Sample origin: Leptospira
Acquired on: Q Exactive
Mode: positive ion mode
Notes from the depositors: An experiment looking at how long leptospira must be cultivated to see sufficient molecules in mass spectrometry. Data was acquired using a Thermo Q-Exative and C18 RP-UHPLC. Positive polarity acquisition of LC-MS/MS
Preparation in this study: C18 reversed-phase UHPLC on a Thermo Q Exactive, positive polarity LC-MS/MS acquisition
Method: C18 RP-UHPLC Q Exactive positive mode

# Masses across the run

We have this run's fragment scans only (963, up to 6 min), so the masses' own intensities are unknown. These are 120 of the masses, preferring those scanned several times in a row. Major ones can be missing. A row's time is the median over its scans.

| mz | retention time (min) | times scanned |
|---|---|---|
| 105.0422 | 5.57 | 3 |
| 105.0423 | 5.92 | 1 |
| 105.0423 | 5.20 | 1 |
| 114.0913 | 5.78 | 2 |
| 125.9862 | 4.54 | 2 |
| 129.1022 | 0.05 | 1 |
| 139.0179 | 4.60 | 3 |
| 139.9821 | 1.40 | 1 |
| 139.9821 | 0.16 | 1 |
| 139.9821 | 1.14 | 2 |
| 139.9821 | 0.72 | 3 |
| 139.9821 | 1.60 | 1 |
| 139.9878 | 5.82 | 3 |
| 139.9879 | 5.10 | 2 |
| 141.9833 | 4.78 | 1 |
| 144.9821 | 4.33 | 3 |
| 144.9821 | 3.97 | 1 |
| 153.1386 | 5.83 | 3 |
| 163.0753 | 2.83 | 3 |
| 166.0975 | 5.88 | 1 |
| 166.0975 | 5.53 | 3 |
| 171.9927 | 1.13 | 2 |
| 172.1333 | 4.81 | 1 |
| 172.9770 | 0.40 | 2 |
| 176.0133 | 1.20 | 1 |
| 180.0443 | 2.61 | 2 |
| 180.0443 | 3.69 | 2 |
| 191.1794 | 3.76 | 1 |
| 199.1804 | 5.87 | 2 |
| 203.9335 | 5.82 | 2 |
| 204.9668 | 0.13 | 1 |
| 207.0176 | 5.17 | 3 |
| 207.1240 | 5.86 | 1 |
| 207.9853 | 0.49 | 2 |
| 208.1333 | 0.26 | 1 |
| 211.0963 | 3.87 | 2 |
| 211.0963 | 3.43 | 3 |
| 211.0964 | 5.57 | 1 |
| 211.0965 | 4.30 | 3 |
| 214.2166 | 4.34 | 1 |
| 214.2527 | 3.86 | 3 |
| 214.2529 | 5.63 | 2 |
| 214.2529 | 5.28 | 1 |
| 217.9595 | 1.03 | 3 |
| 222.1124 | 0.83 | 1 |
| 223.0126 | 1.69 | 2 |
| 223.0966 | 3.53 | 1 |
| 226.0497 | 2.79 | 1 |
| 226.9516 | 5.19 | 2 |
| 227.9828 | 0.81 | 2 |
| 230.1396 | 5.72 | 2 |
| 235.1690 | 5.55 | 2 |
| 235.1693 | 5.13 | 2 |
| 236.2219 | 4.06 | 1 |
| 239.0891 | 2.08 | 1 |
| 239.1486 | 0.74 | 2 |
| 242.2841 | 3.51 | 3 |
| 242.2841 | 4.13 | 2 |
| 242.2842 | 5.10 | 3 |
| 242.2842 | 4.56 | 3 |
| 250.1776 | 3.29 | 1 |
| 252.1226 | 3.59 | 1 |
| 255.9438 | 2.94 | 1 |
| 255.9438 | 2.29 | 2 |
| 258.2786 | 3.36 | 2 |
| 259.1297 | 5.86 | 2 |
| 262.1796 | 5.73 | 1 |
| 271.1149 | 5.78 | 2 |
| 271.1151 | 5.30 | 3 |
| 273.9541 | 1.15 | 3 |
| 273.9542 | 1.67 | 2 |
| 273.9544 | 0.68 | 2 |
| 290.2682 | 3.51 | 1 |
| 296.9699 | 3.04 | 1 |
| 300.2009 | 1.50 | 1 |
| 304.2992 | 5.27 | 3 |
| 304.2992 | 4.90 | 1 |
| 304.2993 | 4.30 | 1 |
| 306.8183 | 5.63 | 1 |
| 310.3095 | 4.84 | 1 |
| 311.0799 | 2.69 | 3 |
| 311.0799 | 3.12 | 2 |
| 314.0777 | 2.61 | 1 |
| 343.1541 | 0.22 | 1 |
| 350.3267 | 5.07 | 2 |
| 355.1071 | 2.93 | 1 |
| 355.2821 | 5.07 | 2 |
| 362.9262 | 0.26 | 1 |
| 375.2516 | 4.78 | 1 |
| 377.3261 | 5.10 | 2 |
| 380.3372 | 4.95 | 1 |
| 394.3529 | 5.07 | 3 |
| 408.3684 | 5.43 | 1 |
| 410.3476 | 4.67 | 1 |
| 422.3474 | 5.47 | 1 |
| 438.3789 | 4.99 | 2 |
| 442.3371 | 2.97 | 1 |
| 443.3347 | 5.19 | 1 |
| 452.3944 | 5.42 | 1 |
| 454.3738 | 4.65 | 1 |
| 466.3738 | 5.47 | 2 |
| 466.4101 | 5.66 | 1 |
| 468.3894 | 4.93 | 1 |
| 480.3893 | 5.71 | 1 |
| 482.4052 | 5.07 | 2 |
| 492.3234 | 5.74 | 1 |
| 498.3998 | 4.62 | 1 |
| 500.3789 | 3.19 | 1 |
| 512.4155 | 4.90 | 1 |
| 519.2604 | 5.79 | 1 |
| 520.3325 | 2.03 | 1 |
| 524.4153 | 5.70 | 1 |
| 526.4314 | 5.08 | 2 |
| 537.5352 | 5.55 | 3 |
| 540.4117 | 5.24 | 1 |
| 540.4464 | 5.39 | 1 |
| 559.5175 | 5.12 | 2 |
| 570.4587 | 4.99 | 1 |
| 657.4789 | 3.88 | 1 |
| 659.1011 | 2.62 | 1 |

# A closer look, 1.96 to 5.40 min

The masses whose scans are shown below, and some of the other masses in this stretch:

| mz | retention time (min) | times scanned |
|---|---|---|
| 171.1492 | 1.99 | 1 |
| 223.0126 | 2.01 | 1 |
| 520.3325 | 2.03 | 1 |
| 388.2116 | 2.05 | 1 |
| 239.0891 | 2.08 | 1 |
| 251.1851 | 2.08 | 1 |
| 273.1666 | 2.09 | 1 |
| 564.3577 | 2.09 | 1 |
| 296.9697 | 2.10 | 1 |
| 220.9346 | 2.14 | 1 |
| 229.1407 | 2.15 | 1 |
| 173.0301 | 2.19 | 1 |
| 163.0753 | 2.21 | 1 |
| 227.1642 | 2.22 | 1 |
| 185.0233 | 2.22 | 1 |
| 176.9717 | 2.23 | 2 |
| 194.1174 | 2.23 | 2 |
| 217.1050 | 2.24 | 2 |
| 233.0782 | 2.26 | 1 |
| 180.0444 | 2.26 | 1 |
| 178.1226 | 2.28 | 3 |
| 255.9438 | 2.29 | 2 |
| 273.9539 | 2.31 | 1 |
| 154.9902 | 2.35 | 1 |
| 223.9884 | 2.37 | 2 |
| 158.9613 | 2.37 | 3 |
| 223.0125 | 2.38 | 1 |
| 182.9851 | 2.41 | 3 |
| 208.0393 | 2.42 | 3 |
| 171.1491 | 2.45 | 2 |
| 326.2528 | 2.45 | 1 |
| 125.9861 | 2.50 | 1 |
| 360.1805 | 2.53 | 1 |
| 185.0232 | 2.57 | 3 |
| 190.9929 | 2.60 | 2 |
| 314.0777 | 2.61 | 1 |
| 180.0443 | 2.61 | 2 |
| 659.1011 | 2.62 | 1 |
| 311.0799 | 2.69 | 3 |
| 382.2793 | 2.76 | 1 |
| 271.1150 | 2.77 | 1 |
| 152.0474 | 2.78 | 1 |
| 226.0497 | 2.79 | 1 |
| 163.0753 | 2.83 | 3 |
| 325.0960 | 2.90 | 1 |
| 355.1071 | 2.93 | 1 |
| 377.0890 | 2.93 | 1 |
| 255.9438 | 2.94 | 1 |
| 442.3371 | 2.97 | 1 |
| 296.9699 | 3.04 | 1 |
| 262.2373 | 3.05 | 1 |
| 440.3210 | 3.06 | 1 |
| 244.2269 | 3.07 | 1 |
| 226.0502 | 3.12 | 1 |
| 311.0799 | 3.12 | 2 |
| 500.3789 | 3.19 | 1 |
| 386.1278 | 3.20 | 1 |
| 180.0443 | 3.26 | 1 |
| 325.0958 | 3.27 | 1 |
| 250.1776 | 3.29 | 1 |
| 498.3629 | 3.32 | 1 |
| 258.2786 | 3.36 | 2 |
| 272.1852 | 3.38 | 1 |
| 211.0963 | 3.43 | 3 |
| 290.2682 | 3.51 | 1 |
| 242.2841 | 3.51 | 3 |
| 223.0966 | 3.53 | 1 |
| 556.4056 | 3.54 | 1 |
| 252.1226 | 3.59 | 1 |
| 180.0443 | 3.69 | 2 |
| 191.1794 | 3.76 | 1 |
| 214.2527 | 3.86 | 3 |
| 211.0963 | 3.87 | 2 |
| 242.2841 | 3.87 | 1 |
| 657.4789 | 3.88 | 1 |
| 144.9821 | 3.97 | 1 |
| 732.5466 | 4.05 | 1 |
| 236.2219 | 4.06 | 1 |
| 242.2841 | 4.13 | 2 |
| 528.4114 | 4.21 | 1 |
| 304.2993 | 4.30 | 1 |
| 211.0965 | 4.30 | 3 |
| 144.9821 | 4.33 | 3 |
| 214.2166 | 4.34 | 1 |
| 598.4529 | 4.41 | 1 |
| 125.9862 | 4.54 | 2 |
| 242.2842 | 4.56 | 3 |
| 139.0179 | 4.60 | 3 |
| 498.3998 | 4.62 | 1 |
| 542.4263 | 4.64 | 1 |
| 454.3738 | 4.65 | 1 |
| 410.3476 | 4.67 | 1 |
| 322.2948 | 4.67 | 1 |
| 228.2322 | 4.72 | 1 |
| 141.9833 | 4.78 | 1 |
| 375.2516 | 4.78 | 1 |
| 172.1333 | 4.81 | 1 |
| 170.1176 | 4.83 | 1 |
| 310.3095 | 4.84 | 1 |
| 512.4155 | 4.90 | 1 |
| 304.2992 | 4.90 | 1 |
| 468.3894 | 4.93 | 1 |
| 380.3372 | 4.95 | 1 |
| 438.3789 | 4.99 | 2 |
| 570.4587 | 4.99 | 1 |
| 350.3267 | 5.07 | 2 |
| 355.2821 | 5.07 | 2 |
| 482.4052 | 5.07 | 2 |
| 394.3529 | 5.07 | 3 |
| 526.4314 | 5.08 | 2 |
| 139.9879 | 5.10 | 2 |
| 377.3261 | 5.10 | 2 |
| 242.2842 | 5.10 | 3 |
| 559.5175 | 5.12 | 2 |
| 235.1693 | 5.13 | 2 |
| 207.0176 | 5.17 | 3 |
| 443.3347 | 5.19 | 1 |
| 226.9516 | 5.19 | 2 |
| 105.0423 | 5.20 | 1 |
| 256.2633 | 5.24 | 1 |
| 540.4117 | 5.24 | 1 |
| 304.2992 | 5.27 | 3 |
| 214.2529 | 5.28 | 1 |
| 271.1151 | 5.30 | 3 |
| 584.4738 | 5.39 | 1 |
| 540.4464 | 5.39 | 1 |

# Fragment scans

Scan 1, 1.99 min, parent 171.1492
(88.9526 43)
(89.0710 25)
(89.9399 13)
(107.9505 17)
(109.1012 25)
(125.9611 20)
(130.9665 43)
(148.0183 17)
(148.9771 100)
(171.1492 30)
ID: Ion formula probably C9H19N2O+. This scan alone may not settle the call. Some main peaks are unassigned, so the spectrum may be mixed.

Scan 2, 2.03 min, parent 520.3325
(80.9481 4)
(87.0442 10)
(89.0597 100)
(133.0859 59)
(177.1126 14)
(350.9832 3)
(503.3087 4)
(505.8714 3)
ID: [M+NH4]+ of undecaethylene glycol (C22H46O12); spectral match. OCCOCCOCCOCCOCCOCCOCCOCCOCCOCCOCCO. Class: Organic oxygen compounds > Organooxygen compounds.
Peak assignments:
  m/z 87.0442 C4H7O2+
  m/z 89.0597 C4H9O2+ from *CCOCCO
  m/z 133.0859 C6H13O3+ from *CCOCCOCCO
  m/z 177.1126 C8H17O4+ from *CCOCCOCCOCCO
  m/z 503.3087 C22H47O12+ loss of NH3

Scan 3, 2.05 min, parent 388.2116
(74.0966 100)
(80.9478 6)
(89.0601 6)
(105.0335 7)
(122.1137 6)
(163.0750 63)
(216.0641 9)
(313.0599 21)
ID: The ion is C22H30NO5+.
Peak assignments:
  m/z 74.0966 C4H12N+
  m/z 105.0335 C7H5O+
  m/z 163.0750 C10H11O2+

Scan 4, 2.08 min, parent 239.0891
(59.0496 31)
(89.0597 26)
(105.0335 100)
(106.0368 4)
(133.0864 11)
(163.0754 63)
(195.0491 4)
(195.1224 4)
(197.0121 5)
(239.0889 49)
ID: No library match. Formula: undetermined.

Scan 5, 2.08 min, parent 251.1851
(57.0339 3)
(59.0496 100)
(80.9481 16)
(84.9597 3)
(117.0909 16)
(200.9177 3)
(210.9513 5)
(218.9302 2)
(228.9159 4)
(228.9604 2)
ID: Ion C12H27O5+, likely [M+H]+ of C12H26O5; structure open. Likely class: Organooxygen compounds.
Peak assignments:
  m/z 59.0496 C3H7O+ loss of C9H20O4
  m/z 117.0909 C6H13O2+ loss of C6H14O3
Ranked candidates for C12H26O5 [M+H]+:
  0.53 Tetrapropylene glycol, CC(O)COC(C)COC(C)COC(C)CO
  0.05 CC(O)COC(C)COCC(C)OCC(C)O
  0.42 none of these

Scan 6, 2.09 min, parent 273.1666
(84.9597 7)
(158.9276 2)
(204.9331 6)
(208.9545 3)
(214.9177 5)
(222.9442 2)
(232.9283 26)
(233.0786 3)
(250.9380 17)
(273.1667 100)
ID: Comes out with scan 5, and together they fit one molecule, C12H26O5, as [M+H]+ there and [M+Na]+ here. The ion is then C12H26NaO5+.

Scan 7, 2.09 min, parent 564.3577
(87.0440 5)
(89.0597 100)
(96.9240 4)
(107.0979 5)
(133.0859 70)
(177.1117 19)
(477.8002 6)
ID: [M+NH4]+ of C24H50O13: dodecaethylene glycol, OCCOCCOCCOCCOCCOCCOCCOCCOCCOCCOCCOCCO. Likely class: Organooxygen compounds.
Peak assignments:
  m/z 87.0440 C4H7O2+
  m/z 89.0597 C4H9O2+ from *CCOCCO
  m/z 133.0859 C6H13O3+ from *CCOCCOCCO
  m/z 177.1117 C8H17O4+ from *CCOCCOCCOCCO
Ranked candidates for C24H50O13 [M+NH4]+:
  0.96 dodecaethylene glycol, OCCOCCOCCOCCOCCOCCOCCOCCOCCOCCOCCOCCO
  0.04 none of these

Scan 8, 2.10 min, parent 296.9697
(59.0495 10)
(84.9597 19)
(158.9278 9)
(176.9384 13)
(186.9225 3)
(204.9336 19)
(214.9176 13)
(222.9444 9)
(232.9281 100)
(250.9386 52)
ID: Reads as inorganic or metal-containing ion.

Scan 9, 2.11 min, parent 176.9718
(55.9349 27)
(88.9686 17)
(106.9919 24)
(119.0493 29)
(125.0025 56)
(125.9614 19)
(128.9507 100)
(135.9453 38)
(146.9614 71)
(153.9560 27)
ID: Reads as inorganic or metal-containing ion.

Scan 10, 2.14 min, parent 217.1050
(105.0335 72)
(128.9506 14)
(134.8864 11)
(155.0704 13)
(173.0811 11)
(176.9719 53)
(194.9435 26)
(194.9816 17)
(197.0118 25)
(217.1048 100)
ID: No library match. Formula: undetermined.

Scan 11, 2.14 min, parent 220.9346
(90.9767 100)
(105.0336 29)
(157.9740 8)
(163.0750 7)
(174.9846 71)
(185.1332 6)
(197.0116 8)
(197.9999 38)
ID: Reads as inorganic or metal-containing ion.

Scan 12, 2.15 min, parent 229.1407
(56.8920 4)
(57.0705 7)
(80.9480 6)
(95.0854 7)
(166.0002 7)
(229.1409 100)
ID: Ion formula probably C10H22NaO4+.

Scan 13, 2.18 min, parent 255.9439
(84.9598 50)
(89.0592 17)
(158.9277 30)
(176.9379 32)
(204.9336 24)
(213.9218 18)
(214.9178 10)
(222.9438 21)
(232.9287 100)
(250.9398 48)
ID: Reads as inorganic or metal-containing ion.

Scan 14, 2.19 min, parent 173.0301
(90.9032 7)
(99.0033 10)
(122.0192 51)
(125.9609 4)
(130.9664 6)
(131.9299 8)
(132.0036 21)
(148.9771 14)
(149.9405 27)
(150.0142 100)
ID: Reads as inorganic or metal-containing ion. This scan alone may not settle the call.

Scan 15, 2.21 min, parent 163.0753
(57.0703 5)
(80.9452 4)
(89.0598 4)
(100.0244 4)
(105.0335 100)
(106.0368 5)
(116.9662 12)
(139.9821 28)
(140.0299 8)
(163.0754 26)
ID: The ion is C10H11O2+.
Peak assignments:
  m/z 105.0335 C7H5O+ loss of C3H6O
  m/z 163.0754 C10H11O2+ precursor
Ranked candidates for C10H10O2 [M+H]+:
  0.48 Allyl benzoate, C=CCOC(=O)c1ccccc1
  0.17 Benzoylacetone, CC(=O)CC(=O)c1ccccc1
  0.35 none of these

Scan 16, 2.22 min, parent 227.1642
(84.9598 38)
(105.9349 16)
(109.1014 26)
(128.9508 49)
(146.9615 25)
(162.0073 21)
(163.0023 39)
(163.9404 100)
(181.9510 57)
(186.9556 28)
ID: Ion formula probably C13H23O3+. Some main peaks are unassigned, so the spectrum may be mixed.

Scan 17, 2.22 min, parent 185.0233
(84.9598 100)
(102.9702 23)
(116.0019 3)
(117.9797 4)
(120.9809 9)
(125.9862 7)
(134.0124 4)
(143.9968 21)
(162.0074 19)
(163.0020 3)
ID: Probably not a sample metabolite as such: calcium adduct ion, CaC5H9N2O3+.

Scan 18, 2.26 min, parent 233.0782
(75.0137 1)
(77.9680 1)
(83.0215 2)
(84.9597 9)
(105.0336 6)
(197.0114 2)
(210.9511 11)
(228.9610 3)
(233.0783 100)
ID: Ion formula probably C11H14NaO4+.

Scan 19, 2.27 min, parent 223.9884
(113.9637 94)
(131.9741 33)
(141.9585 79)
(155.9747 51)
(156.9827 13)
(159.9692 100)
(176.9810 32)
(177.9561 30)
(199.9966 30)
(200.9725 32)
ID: Reads as inorganic or metal-containing ion.

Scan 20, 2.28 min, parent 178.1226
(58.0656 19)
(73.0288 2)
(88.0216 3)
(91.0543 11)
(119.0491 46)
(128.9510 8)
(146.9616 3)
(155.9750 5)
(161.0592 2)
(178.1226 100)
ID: [M]+ of C11H16NO, probably trimethyl(phenacyl)azanium, C[N+](C)(C)CC(=O)c1ccccc1.
Peak assignments:
  m/z 58.0656 C3H8N+ dimethyliminium
  m/z 91.0543 C7H7+ loss of C4H9NO
  m/z 119.0491 C8H7O+ from *CC(=O)c1ccccc1
  m/z 178.1226 C11H16NO+ precursor
Ranked candidates for C11H16NO [M]+:
  0.75 trimethyl(phenacyl)azanium, C[N+](C)(C)CC(=O)c1ccccc1
  0.25 none of these

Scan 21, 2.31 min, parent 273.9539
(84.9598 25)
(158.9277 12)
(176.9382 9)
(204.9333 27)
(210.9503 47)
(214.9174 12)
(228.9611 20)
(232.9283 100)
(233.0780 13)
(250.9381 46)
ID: Reads as inorganic or metal-containing ion.

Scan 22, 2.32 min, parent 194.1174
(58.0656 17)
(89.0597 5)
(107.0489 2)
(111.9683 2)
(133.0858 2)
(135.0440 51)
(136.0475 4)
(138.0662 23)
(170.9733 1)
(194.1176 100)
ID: Tentatively (4-carboxyphenyl)methyl-trimethylazanium, C[N+](C)(C)Cc1ccc(C(=O)O)cc1 (C11H16NO2, [M]+).
Peak assignments:
  m/z 58.0656 C3H8N+ loss of C8H8O2
  m/z 107.0489 C7H7O+ loss of C4H9NO
  m/z 135.0440 C8H7O2+ loss of C3H9N
  m/z 194.1176 C11H16NO2+ precursor
Ranked candidates for C11H16NO2 [M]+:
  0.55 (4-carboxyphenyl)methyl-trimethylazanium, C[N+](C)(C)Cc1ccc(C(=O)O)cc1
  0.06 (3-carboxyphenyl)methyl-trimethylazanium, C[N+](C)(C)Cc1cccc(C(=O)O)c1
  0.39 none of these

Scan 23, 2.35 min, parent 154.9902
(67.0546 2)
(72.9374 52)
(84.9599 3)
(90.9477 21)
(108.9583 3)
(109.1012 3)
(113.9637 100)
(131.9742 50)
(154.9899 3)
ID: Reads as inorganic or metal-containing ion.

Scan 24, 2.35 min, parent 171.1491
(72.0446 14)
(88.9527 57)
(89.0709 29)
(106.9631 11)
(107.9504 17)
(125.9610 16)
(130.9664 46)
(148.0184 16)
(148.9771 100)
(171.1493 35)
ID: Ion formula probably C9H19N2O+. This scan alone may not settle the call. Some main peaks are unassigned, so the spectrum may be mixed.

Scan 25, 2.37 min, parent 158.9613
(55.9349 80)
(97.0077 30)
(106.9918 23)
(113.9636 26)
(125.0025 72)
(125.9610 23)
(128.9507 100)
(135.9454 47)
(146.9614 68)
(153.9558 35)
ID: Reads as salt cluster ion.

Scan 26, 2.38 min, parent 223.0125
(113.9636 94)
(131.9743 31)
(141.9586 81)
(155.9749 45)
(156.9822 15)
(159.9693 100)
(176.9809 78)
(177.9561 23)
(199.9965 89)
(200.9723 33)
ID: Reads as inorganic or metal-containing ion.

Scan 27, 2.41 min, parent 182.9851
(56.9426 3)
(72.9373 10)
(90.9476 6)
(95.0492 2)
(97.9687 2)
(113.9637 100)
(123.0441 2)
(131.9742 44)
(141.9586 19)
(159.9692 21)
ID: Reads as inorganic or metal-containing ion.

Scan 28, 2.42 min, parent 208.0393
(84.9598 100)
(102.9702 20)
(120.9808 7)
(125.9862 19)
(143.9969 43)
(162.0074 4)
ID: Probably not a sample metabolite as such: calcium adduct ion, CaC7H10N3O2+.

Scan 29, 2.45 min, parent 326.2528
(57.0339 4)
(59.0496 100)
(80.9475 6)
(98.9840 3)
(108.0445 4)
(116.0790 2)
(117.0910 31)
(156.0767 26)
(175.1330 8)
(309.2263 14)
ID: Tentatively PPG (5), CC(O)COC(C)COC(C)COC(C)COC(C)CO (C15H32O6, [M+NH4]+). Likely class: Organooxygen compounds.
Peak assignments:
  m/z 57.0339 C3H5O+
  m/z 59.0496 C3H7O+
  m/z 117.0910 C6H13O2+
  m/z 175.1330 C9H19O3+
  m/z 309.2263 C15H33O6+ loss of NH3
Ranked candidates for C15H32O6 [M+NH4]+:
  0.69 PPG (5), CC(O)COC(C)COC(C)COC(C)COC(C)CO
  0.09 OCCCOCCCOCCCOCCCOCCCO
  0.03 CC(O)COCC(C)OC(C)COCC(C)OC(C)CO
  0.19 none of these

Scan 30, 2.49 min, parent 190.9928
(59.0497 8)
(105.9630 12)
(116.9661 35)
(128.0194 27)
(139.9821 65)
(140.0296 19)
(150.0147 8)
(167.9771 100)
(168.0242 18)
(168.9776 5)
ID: Reads as inorganic or metal-containing ion.

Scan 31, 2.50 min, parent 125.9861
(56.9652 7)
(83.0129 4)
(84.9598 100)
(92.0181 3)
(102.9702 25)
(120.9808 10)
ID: Probably not a sample metabolite as such: calcium adduct ion, CaC3H4NO2+.

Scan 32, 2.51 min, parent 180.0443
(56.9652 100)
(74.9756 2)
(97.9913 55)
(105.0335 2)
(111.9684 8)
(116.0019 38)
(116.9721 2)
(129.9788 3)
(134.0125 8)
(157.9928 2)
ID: Probably not a sample metabolite as such: calcium adduct ion, CaC6H10N3O+.

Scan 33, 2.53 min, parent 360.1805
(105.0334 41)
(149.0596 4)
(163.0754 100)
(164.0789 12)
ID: Tentatively Di(propylene glycol) dibenzoate, CC(COCC(C)OC(=O)c1ccccc1)OC(=O)c1ccccc1 (C20H22O5, [M+NH4]+). Likely class: Benzene and substituted derivatives.
Peak assignments:
  m/z 105.0334 C7H5O+
  m/z 149.0596 C9H9O2+
  m/z 163.0754 C10H11O2+ loss of C10H15NO3
Ranked candidates for C20H22O5 [M+NH4]+:
  0.63 Di(propylene glycol) dibenzoate, CC(COCC(C)OC(=O)c1ccccc1)OC(=O)c1ccccc1
  0.14 2-(2-benzoyloxypropoxy)propyl benzoate, CC(COC(=O)c1ccccc1)OCC(C)OC(=O)c1ccccc1
  0.06 2-(1-benzoyloxypropan-2-yloxy)propyl benzoate, CC(COC(=O)c1ccccc1)OC(C)COC(=O)c1ccccc1
  0.04 3-(3-benzoyloxypropoxy)propyl benzoate, O=C(OCCCOCCCOC(=O)c1ccccc1)c1ccccc1
  0.13 none of these

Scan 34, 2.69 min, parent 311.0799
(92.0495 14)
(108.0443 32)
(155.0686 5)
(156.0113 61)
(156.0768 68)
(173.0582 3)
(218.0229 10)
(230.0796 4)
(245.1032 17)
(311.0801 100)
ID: C12H14N4O4S, seen as [M+H]+. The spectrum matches Sulfadimethoxine, COc1cc(NS(=O)(=O)c2ccc(N)cc2)nc(OC)n1 (MSI level 2). The spectrum does not separate it from Sulfadoxine (COc1ncnc(NS(=O)(=O)c2ccc(N)cc2)c1OC). Compound class: Benzene and substituted derivatives.
Peak assignments:
  m/z 92.0495 C6H6N+
  m/z 108.0443 C6H6NO+
  m/z 156.0113 C6H6NO2S+ loss of C6H9N3O2
  m/z 156.0768 C6H10N3O2+ loss of C6H5NO2S
  m/z 218.0229 C6H8N3O4S+ loss of C6H7N
  m/z 245.1032 C12H13N4O2+ loss of H2O2S
  m/z 311.0801 C12H15N4O4S+ precursor

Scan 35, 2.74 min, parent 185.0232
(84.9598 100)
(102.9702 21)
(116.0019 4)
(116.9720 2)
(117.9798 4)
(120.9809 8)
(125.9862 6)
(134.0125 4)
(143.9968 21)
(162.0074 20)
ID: Probably not a sample metabolite as such: calcium adduct ion, CaC5H9N2O3+.

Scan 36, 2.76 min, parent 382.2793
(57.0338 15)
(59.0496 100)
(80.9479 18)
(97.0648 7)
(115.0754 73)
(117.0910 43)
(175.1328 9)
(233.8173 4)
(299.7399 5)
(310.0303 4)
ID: Ion C18H40NO7+, likely [M+NH4]+ of C18H36O7; structure open. Likely class: Organooxygen compounds.
Peak assignments:
  m/z 57.0338 C3H5O+
  m/z 59.0496 C3H7O+
  m/z 97.0648 C6H9O+
  m/z 115.0754 C6H11O2+
  m/z 117.0910 C6H13O2+
  m/z 175.1328 C9H19O3+

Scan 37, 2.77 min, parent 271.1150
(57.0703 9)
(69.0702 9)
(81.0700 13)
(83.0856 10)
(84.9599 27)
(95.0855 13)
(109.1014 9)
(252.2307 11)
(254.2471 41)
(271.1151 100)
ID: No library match. Formula: undetermined.

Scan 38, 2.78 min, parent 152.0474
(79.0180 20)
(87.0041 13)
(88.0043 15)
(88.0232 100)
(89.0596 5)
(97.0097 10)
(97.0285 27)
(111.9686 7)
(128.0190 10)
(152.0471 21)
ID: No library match. Formula: undetermined.

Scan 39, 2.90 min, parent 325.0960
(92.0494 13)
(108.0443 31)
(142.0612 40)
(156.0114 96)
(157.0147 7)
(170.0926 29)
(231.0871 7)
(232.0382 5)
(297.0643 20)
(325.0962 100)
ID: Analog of sulfacytine (CCn1ccc(NS(=O)(=O)c2ccc(N)cc2)nc1=O); mass difference +30.0106, +CH2O. (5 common, 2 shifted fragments) So [M+H]+ of C13H16N4O4S. The scaffold is a hypothesis.
Peak assignments:
  m/z 92.0494 C6H6N+
  m/z 108.0443 C6H6NO+
  m/z 142.0612 C5H8N3O2+ loss of C8H9NO2S
  m/z 156.0114 C6H6NO2S+ loss of C7H11N3O2
  m/z 170.0926 C7H12N3O2+ loss of C6H5NO2S
  m/z 325.0962 C13H17N4O4S+ precursor

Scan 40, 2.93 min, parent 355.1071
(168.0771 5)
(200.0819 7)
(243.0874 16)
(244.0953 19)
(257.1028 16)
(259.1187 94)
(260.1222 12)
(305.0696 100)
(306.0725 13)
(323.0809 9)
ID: Ion C14H19N4O5S+, likely [M+H]+ of C14H18N4O5S; structure open.
Peak assignments:
  m/z 168.0771 C7H10N3O2+ loss of C7H9NO3S
  m/z 200.0819 C11H10N3O+ loss of C3H9NO4S
  m/z 243.0874 C12H11N4O2+
  m/z 244.0953 C12H12N4O2+•
  m/z 257.1028 C13H13N4O2+
  m/z 259.1187 C13H15N4O2+ loss of CH4O3S
  m/z 305.0696 C13H13N4O3S+
  m/z 323.0809 C13H15N4O4S+ loss of CH4O

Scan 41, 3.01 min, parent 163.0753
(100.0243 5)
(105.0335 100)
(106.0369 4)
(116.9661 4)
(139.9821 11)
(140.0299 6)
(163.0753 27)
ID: The ion is C10H11O2+. May be an in-source fragment.
Peak assignments:
  m/z 105.0335 C7H5O+ loss of C3H6O
  m/z 163.0753 C10H11O2+ precursor

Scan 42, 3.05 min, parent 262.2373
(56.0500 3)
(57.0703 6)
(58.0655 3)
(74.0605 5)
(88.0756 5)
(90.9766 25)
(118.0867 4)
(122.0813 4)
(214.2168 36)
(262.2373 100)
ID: The ion is C14H32NO3+. Likely class: Organonitrogen compounds.
Peak assignments:
  m/z 56.0500 C3H6N+
  m/z 57.0703 C4H9+
  m/z 58.0655 C3H8N+
  m/z 74.0605 C3H8NO+ loss of C11H24O2
  m/z 88.0756 C4H10NO+ loss of C10H22O2
  m/z 118.0867 C5H12NO2+ loss of C9H20O
  m/z 122.0813 C4H12NO3+ loss of C10H20
  m/z 214.2168 C13H28NO+ loss of CH4O2
  m/z 262.2373 C14H32NO3+ precursor
Ranked candidates for C14H32NO3 [M]+:
  0.15 CCCCCCCCCC[N+](O)(CCO)CCO (in silico)
  0.85 none of these

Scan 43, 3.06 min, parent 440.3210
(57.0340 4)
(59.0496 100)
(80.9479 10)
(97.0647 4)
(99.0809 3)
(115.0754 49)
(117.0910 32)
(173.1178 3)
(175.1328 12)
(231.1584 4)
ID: Ion C21H46NO8+, likely [M+NH4]+ of C21H42O8; structure open. Likely class: Organooxygen compounds.
Peak assignments:
  m/z 57.0340 C3H5O+
  m/z 59.0496 C3H7O+
  m/z 97.0647 C6H9O+
  m/z 115.0754 C6H11O2+
  m/z 117.0910 C6H13O2+
  m/z 175.1328 C9H19O3+
Ranked candidates for C21H42O8 [M+NH4]+:
  0.10 CC(O)COC(C)COC(C)COC(C)COC(C)COC(C)COCC1CO1 (in silico)
  0.03 CC(=O)COC(C)COC(C)COC(C)COC(C)COC(C)COC(C)CO (in silico)
  0.87 none of these

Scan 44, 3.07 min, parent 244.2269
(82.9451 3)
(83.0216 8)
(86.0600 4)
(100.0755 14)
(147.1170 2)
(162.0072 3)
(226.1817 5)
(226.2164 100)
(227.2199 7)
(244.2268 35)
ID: The ion is C14H30NO2+. This ion alone may not settle the call.
Peak assignments:
  m/z 100.0755 C5H10NO+ loss of C9H20O
  m/z 226.2164 C14H28NO+ loss of H2O
  m/z 244.2268 C14H30NO2+ precursor

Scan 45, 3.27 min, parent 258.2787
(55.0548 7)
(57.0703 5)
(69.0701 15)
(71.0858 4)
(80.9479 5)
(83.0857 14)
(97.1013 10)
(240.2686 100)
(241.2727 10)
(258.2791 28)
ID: Ion C16H36NO+, likely [M+H]+ of C16H35NO; structure open.
Peak assignments:
  m/z 55.0548 C4H7+
  m/z 57.0703 C4H9+
  m/z 69.0701 C5H9+
  m/z 71.0858 C5H11+ loss of C11H25NO
  m/z 83.0857 C6H11+
  m/z 97.1013 C7H13+
  m/z 240.2686 C16H34N+ loss of H2O
  m/z 258.2791 C16H36NO+ precursor
Ranked candidates for C16H35NO [M+H]+:
  0.22 1-aminohexadecan-2-ol, CCCCCCCCCCCCCCC(O)CN
  0.03 CCCCCCCCCCCCC(O)CCCN (in silico)
  0.75 none of these

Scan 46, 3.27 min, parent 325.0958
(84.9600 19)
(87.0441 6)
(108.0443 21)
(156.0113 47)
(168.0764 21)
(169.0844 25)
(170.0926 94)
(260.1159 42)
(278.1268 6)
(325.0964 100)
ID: Ion C13H17N4O4S+, likely [M+H]+ of C13H16N4O4S; structure open. Likely class: Benzene and substituted derivatives.
Peak assignments:
  m/z 87.0441 C4H7O2+
  m/z 108.0443 C6H6NO+
  m/z 156.0113 C6H6NO2S+ loss of C7H11N3O2
  m/z 168.0764 C7H10N3O2+ loss of C6H7NO2S
  m/z 169.0844 C7H11N3O2+•
  m/z 170.0926 C7H12N3O2+ loss of C6H5NO2S
  m/z 325.0964 C13H17N4O4S+ precursor
Ranked candidates for C13H16N4O4S [M+H]+:
  0.13 COc1cc(N(C)S(=O)(=O)c2ccc(N)cc2)nc(OC)n1
  0.87 none of these

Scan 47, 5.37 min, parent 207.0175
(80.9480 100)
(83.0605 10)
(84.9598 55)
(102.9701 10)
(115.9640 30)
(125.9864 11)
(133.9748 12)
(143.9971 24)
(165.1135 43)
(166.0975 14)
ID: Reads as inorganic or metal-containing ion. This scan alone may not settle the call.

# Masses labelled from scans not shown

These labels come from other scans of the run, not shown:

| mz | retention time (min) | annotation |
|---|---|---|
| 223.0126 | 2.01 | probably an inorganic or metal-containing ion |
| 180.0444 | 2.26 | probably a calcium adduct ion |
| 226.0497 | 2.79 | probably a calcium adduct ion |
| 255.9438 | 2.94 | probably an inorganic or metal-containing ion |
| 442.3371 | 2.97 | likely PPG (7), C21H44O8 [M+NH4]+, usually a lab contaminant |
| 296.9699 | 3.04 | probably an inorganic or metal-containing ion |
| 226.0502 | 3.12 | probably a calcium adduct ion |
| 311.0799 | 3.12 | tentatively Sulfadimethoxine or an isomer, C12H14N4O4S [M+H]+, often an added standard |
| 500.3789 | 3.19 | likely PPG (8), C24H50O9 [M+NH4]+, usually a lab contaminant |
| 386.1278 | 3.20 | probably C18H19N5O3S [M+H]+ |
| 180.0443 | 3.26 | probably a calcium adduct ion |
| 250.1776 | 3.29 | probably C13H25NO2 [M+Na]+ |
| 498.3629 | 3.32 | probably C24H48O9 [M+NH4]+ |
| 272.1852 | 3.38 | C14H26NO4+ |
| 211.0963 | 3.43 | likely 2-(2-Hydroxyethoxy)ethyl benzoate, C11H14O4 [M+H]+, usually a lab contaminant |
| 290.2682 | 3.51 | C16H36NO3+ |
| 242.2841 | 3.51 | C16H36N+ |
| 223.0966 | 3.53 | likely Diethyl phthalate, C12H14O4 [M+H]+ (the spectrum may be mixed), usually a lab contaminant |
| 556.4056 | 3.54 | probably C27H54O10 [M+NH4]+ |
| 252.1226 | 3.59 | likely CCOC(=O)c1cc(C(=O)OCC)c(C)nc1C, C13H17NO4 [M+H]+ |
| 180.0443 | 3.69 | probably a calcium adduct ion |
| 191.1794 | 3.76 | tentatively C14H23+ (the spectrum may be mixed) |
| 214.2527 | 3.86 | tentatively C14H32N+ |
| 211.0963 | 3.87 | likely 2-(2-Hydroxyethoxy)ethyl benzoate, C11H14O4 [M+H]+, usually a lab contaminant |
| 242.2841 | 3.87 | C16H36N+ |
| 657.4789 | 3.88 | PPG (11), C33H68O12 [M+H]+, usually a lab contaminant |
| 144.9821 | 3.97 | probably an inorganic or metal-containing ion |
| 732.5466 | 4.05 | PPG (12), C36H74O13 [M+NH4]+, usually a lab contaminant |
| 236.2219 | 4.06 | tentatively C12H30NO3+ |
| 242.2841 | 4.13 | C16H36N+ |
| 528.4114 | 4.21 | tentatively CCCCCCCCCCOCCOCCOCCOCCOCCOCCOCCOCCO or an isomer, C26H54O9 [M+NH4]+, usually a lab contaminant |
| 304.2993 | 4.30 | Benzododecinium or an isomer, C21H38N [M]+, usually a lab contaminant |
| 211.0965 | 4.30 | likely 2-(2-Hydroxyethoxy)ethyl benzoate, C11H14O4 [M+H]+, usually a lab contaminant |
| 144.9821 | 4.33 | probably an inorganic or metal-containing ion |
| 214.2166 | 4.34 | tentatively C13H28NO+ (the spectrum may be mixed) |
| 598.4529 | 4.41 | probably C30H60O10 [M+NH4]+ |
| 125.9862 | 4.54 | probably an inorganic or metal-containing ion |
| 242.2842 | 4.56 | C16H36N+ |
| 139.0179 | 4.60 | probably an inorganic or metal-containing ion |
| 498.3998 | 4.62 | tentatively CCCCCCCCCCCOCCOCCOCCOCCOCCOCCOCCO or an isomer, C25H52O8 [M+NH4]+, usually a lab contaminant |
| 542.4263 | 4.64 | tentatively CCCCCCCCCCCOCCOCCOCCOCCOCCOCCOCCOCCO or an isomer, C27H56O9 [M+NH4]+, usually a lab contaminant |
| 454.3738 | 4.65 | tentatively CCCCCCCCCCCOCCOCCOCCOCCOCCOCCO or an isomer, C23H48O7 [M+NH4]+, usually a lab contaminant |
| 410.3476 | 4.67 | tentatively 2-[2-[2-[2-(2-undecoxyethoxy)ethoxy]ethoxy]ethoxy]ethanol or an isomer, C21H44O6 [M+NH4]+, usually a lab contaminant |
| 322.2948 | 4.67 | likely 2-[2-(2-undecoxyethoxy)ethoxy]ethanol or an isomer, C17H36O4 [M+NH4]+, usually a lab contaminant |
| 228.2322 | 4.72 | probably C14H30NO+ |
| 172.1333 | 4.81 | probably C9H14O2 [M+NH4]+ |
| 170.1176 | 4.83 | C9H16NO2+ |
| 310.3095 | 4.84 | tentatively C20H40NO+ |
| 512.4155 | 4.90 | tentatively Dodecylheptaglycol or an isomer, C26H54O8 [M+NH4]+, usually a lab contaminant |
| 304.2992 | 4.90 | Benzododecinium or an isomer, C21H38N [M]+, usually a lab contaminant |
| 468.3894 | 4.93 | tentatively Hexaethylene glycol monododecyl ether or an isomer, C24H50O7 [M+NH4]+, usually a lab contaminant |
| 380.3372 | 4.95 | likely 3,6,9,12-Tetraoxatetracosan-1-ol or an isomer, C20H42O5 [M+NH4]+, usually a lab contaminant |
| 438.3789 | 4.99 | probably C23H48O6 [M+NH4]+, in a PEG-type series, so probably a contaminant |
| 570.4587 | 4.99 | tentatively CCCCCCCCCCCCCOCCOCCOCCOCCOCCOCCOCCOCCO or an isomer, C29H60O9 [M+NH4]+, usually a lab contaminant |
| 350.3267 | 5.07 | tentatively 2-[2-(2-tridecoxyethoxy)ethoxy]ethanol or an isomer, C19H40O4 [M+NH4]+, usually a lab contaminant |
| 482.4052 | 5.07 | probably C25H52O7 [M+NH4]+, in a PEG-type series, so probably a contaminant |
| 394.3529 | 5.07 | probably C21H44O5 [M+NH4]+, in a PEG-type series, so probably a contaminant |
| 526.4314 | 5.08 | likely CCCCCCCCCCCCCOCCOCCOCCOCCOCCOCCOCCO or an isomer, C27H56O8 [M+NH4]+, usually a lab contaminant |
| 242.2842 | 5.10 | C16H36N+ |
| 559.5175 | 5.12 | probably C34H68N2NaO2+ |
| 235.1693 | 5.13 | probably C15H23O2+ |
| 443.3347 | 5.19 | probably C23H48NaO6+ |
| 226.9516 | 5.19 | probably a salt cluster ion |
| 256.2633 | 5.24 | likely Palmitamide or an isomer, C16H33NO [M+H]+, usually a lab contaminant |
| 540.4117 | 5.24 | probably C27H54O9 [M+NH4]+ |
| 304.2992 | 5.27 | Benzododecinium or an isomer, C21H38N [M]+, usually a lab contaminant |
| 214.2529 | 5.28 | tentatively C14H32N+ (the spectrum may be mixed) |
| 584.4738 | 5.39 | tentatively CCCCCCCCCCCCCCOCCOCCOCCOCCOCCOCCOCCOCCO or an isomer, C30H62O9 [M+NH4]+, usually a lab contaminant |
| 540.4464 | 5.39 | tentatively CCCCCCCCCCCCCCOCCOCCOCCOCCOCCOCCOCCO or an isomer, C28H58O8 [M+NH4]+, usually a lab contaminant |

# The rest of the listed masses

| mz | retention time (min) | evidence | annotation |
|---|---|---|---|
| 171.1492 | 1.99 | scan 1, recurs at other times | tentatively C9H19N2O+ (the spectrum may be mixed) (perhaps background, or a peak's tail) |
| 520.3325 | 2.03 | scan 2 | putatively undecaethylene glycol, C22H46O12 [M+NH4]+, usually a lab contaminant |
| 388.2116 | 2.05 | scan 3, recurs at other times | C22H30NO5+ (perhaps background, or a peak's tail) |
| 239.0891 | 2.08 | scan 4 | unassigned |
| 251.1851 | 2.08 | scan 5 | probably C12H26O5 [M+H]+ |
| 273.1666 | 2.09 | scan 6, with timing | probably [M+Na]+ of the molecule that gives 251.1851 (C12H26O5) |
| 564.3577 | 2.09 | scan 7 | dodecaethylene glycol, C24H50O13 [M+NH4]+, usually a lab contaminant |
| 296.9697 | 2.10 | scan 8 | probably an inorganic or metal-containing ion |
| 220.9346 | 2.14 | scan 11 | probably an inorganic or metal-containing ion |
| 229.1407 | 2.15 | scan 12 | tentatively C10H22NaO4+ |
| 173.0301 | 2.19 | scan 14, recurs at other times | probably an inorganic or metal-containing ion (perhaps background, or a peak's tail) |
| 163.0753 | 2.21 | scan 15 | C10H11O2+ |
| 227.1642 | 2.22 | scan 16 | tentatively C13H23O3+ (the spectrum may be mixed) |
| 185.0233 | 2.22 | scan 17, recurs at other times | probably a calcium adduct ion (perhaps background, or a peak's tail) |
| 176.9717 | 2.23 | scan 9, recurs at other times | probably an inorganic or metal-containing ion (perhaps background, or a peak's tail) |
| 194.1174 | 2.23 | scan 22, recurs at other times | tentatively (4-carboxyphenyl)methyl-trimethylazanium, C11H16NO2 [M]+, usually a lab contaminant (perhaps background, or a peak's tail) |
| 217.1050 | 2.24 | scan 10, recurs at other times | unassigned (perhaps background, or a peak's tail) |
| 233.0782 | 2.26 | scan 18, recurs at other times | tentatively C11H14NaO4+ (perhaps background, or a peak's tail) |
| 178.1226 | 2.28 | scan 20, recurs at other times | likely trimethyl(phenacyl)azanium, C11H16NO [M]+ (perhaps background, or a peak's tail) |
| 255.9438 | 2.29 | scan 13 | probably an inorganic or metal-containing ion |
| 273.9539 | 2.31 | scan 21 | probably an inorganic or metal-containing ion |
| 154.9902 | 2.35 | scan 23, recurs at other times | probably an inorganic or metal-containing ion (perhaps background, or a peak's tail) |
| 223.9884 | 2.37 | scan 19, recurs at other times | probably an inorganic or metal-containing ion (perhaps background, or a peak's tail) |
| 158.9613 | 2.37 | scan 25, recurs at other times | probably a salt cluster ion (perhaps background, or a peak's tail) |
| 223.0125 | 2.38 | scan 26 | probably an inorganic or metal-containing ion |
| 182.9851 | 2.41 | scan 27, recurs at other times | probably an inorganic or metal-containing ion (perhaps background, or a peak's tail) |
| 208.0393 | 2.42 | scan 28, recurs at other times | probably a calcium adduct ion (perhaps background, or a peak's tail) |
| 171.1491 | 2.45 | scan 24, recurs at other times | tentatively C9H19N2O+ (the spectrum may be mixed) (perhaps background, or a peak's tail) |
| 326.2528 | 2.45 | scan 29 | tentatively PPG (5), C15H32O6 [M+NH4]+, usually a lab contaminant |
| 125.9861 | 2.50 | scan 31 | probably a calcium adduct ion |
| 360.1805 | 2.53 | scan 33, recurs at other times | tentatively Di(propylene glycol) dibenzoate, C20H22O5 [M+NH4]+, usually a lab contaminant (perhaps background, or a peak's tail) |
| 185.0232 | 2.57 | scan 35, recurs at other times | probably a calcium adduct ion (perhaps background, or a peak's tail) |
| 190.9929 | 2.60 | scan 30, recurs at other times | probably an inorganic or metal-containing ion (perhaps background, or a peak's tail) |
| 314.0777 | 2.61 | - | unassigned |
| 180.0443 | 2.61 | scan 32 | probably a calcium adduct ion |
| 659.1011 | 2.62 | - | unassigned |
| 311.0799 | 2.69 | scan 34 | putatively Sulfadimethoxine or an isomer, C12H14N4O4S [M+H]+, often an added standard |
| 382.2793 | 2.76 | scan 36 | probably C18H36O7 [M+NH4]+ |
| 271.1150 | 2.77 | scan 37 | unassigned |
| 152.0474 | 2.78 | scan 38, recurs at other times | unassigned (perhaps background, or a peak's tail) |
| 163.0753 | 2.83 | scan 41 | C10H11O2+ |
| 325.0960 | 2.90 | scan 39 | probably C13H16N4O4S [M+H]+ |
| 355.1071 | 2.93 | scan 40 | probably C14H18N4O5S [M+H]+ |
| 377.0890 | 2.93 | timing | probably [M+Na]+ of the molecule that gives 355.1071 (C14H18N4O5S) |
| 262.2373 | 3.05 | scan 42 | C14H32NO3+ |
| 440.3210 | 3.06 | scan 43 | probably C21H42O8 [M+NH4]+ |
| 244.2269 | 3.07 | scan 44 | probably C14H30NO2+ |
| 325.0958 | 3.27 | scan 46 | probably C13H16N4O4S [M+H]+ |
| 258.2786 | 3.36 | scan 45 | probably C16H35NO [M+H]+ |
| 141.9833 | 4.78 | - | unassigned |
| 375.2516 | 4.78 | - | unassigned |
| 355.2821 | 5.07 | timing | probably [M+Na]+ of the molecule that gives 350.3267 (tentatively 2-[2-(2-tridecoxyethoxy)ethoxy]ethanol or an isomer), usually a lab contaminant |
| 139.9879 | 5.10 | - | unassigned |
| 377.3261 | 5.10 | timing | probably [M+H]+ of the molecule that gives 394.3529 (C21H44O5), in a PEG-type series, so probably a contaminant |
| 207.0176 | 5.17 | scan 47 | probably an inorganic or metal-containing ion |
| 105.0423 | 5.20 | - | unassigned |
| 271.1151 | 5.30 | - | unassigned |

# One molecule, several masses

- At 2.08 min, 2 masses probably come from one molecule, C12H26O5: 251.1851 [M+H]+ and 273.1666 [M+Na]+.
- At 2.93 min, 2 masses probably come from one molecule, C14H18N4O5S: 355.1071 [M+H]+ and 377.0890 [M+Na]+.
- At 5.07 min, 2 masses probably come from one molecule, tentatively 2-[2-(2-tridecoxyethoxy)ethoxy]ethanol or an isomer (C19H40O4), usually a lab contaminant: 350.3267 [M+NH4]+ and 355.2821 [M+Na]+.
- At 5.07 min, 2 masses probably come from one molecule, C21H44O5, in a PEG-type series, so probably a contaminant: 394.3529 [M+NH4]+ and 377.3261 [M+H]+.